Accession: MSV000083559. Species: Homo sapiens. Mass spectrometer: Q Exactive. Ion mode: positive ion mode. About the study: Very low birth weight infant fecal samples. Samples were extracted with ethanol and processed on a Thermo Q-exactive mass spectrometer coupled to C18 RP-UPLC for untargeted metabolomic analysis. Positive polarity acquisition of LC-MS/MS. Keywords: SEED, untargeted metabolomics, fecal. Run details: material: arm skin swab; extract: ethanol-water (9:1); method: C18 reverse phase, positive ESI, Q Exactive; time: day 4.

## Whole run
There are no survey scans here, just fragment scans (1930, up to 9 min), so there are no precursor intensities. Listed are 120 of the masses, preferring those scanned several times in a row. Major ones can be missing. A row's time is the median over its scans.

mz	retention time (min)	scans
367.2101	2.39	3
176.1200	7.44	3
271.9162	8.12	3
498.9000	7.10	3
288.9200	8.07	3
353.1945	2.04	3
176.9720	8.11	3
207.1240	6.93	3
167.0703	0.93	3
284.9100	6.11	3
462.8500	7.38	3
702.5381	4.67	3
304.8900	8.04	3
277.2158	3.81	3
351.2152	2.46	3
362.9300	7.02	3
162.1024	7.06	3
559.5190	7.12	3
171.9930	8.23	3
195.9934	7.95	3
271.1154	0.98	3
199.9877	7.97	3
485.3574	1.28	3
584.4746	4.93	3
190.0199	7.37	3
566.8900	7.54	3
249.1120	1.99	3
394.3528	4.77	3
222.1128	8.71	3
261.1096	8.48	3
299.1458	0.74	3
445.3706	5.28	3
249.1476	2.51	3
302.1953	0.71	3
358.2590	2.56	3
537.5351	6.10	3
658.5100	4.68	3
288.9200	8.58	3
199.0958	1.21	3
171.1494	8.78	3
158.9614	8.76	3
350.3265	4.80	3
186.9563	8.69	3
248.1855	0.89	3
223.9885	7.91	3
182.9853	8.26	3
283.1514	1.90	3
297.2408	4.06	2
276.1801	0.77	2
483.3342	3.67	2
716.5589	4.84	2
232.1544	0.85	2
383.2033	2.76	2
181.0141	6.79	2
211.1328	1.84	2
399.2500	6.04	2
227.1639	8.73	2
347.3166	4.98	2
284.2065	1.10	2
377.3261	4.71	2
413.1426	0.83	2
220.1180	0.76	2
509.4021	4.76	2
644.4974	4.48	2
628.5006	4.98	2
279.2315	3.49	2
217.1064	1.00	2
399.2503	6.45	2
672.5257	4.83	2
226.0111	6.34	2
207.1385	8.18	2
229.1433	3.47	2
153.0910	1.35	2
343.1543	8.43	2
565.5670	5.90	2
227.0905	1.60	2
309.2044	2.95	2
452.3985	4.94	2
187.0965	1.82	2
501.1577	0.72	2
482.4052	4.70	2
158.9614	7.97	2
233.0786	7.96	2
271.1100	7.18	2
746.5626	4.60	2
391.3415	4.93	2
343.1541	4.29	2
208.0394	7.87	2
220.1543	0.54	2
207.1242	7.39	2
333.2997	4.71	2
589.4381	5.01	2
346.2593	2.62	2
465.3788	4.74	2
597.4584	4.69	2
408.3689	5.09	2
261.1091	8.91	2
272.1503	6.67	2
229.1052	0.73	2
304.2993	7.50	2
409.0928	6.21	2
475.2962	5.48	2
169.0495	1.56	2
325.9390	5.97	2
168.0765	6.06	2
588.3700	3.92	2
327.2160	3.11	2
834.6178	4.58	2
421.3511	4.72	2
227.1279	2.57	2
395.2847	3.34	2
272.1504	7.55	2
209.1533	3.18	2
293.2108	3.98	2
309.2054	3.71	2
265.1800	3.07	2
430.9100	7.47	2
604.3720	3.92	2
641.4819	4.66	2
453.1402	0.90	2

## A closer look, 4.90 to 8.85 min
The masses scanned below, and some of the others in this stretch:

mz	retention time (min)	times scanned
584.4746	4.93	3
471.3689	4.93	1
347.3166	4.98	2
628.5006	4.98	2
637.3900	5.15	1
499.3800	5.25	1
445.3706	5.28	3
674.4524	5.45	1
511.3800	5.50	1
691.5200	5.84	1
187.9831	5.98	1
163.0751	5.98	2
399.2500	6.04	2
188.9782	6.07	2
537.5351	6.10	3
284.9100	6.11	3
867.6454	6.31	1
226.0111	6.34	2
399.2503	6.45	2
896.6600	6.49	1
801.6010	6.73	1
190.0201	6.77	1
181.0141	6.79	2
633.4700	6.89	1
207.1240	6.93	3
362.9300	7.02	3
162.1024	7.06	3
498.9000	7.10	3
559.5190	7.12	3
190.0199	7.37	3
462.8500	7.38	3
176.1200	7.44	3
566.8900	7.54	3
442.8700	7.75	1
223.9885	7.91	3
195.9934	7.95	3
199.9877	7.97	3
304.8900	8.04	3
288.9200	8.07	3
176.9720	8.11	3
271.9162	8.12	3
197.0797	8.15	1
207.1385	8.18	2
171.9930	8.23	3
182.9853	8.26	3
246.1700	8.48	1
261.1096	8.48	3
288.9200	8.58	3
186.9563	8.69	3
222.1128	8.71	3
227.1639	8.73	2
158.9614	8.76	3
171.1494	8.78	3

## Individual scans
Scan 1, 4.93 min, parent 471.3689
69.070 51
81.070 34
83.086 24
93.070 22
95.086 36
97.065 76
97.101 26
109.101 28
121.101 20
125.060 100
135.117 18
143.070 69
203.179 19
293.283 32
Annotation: Ion formula probably C27H51O6+. This ion alone may not settle the call.
Fragment ions: 69.070: C5H9+ | 81.070: C6H9+ | 83.086: C6H11+ | 93.070: C7H9+ | 95.086: C7H11+ | 97.065: C6H9O+ | 97.101: C7H13+ | 109.101: C8H13+ | 125.060: C7H9O2+ | 135.117: C10H15+ | 143.070: C7H11O3+ | 203.179: C15H23+ | 293.283: C20H37O+

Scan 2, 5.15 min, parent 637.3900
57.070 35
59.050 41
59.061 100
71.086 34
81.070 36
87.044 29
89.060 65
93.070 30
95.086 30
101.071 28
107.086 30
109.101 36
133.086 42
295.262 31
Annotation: Ion formula probably C33H58NaO10+. The call may need more than this one scan.
Fragment ions: 57.070: C4H9+ | 59.050: C3H7O+ | 71.086: C5H11+ | 81.070: C6H9+ | 87.044: C4H7O2+ | 89.060: C4H9O2+ | 93.070: C7H9+ | 95.086: C7H11+ | 107.086: C8H11+ | 109.101: C8H13+ | 133.086: C6H13O3+

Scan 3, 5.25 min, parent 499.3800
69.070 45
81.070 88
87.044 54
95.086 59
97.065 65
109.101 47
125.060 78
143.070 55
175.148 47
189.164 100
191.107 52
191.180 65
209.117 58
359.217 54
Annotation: Ion formula probably C32H51O4+.
Fragment ions: 69.070: C5H9+ | 81.070: C6H9+ | 87.044: C4H7O2+ | 95.086: C7H11+ | 97.065: C6H9O+ | 109.101: C8H13+ | 125.060: C7H9O2+ | 143.070: C7H11O3+ | 175.148: C13H19+ | 189.164: C14H21+ | 191.107: C12H15O2+ | 191.180: C14H23+ | 209.117: C12H17O3+

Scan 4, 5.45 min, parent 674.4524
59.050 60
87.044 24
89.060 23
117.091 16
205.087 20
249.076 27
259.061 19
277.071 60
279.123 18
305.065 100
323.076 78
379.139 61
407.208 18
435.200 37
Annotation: Fragments with one fitting formula: 89.060 C4H9O2+, 87.044 C4H7O2+, 59.050 C3H7O+. Possible markers: 89.060 (polyethylene glycol unit). No confident formula. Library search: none.

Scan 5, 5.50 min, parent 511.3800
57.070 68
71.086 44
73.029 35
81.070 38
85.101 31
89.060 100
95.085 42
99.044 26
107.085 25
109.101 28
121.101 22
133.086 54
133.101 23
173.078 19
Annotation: Ion formula probably C33H51O4+. Likely class: Prenol lipids. This scan alone may not settle the call.
Fragment ions: 57.070: C4H9+ | 71.086: C5H11+ | 73.029: C3H5O2+ | 81.070: C6H9+ | 85.101: C6H13+ | 95.085: C7H11+ | 99.044: C5H7O2+ | 107.085: C8H11+ | 109.101: C8H13+ | 133.101: C10H13+

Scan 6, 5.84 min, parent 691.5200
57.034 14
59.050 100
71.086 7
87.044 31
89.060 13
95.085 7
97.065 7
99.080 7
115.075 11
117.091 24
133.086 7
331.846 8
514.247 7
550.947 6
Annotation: Fragments with one fitting formula: 95.085 C7H11+, 89.060 C4H9O2+, 87.044 C4H7O2+, 71.086 C5H11+, 59.050 C3H7O+, 57.034 C3H5O+. No confident formula. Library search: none.

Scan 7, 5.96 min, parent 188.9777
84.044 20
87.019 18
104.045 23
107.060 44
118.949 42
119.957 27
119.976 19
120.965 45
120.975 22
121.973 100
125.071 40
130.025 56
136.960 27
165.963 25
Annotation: Reads as inorganic or metal-containing ion. This scan alone may not settle the call.

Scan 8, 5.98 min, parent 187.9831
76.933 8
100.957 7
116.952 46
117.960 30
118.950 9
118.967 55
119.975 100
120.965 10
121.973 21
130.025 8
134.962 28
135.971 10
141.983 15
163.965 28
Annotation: Reads as inorganic or metal-containing ion.

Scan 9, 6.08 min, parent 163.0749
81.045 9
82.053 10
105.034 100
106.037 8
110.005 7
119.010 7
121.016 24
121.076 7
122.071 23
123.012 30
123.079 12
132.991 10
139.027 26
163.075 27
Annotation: Composition C10H11O2+; not identified further.

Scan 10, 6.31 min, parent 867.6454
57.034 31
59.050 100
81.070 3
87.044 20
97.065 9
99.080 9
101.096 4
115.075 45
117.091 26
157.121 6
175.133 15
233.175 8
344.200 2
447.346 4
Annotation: Fragments with one fitting formula: 87.044 C4H7O2+, 59.050 C3H7O+, 57.034 C3H5O+. No confident formula. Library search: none.

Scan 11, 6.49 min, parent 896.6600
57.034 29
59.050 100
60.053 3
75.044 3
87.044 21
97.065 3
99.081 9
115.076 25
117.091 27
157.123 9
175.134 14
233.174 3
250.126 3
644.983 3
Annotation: Fragments with one fitting formula: 157.123 C9H17O2+, 87.044 C4H7O2+, 59.050 C3H7O+, 57.034 C3H5O+. No confident formula. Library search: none.

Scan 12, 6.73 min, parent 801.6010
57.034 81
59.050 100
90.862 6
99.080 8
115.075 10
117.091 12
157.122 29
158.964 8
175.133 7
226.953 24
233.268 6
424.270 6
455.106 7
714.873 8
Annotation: Fragments with one fitting formula: 59.050 C3H7O+, 57.034 C3H5O+. No confident formula. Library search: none.

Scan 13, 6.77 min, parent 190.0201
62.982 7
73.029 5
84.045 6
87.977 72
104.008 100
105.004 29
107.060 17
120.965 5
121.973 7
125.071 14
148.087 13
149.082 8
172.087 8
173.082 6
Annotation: No confident formula. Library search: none.

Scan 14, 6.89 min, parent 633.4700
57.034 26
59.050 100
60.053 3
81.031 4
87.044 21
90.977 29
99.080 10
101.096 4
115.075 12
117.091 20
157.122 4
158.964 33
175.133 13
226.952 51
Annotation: Fragments with one fitting formula: 87.044 C4H7O2+, 59.050 C3H7O+, 57.034 C3H5O+. No confident formula. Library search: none.

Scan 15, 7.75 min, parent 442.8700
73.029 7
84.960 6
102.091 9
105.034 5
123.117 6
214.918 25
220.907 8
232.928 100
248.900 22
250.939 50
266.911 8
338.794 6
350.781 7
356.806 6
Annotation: Reads as inorganic or metal-containing ion.

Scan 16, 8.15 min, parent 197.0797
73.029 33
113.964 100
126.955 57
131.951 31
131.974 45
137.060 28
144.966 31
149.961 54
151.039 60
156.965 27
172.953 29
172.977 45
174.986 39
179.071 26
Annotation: Ion formula probably C10H13O4+. Some main peaks are unassigned, so the spectrum may be mixed.

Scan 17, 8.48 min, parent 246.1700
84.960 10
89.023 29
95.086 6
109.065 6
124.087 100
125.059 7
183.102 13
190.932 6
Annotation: Ion formula probably C12H24NO4+.

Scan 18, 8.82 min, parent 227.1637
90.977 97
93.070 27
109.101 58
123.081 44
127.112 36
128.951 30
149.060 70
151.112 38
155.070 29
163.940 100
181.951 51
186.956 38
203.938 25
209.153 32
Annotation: C13H23O3+; most likely C13H22O3 as [M+H]+. No structure assigned. Some main peaks are unassigned, so the spectrum may be mixed.

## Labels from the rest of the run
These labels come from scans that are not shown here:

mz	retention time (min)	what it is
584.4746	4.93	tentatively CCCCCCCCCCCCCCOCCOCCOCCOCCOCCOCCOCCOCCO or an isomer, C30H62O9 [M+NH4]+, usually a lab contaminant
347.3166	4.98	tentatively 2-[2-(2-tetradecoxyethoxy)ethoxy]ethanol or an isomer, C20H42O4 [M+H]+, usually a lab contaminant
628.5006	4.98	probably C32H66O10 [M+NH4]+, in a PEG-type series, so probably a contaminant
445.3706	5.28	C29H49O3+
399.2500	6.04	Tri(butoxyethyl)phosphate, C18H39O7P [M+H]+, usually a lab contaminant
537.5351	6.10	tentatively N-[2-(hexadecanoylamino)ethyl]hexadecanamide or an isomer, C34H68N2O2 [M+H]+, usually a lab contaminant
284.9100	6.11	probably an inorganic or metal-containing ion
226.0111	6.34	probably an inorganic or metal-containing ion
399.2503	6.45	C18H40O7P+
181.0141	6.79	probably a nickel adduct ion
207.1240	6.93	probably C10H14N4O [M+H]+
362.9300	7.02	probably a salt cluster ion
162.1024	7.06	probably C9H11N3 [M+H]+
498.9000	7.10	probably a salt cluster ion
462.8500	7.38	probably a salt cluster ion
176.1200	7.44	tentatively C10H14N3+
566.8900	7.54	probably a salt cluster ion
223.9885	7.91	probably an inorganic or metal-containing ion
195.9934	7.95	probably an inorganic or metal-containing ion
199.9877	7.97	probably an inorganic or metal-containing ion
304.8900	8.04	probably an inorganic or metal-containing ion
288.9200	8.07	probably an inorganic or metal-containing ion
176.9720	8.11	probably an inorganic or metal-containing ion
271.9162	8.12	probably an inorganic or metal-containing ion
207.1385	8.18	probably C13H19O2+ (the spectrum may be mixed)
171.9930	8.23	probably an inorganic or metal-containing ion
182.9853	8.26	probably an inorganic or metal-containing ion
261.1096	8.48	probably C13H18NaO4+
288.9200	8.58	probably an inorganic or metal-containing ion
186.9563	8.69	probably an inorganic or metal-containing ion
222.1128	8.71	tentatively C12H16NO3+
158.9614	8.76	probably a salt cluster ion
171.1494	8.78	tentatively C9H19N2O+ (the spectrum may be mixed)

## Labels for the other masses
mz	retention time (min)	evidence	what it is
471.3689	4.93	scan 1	tentatively C27H51O6+
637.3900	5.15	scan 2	tentatively C33H58NaO10+
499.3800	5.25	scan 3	tentatively C32H51O4+
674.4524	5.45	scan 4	unlabelled
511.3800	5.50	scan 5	tentatively C33H51O4+
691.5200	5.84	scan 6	unlabelled
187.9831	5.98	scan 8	probably an inorganic or metal-containing ion
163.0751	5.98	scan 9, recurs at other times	probably C10H11O2+ (perhaps background, or a peak's tail)
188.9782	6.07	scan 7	probably an inorganic or metal-containing ion
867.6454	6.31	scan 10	unlabelled
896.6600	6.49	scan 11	unlabelled
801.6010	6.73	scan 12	unlabelled
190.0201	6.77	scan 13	unlabelled
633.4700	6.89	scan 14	unlabelled
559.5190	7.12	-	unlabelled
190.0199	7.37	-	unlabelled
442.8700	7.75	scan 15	probably an inorganic or metal-containing ion
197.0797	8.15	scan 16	tentatively C10H13O4+ (the spectrum may be mixed)
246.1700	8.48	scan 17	tentatively C12H24NO4+
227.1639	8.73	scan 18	probably C13H22O3 [M+H]+ (the spectrum may be mixed)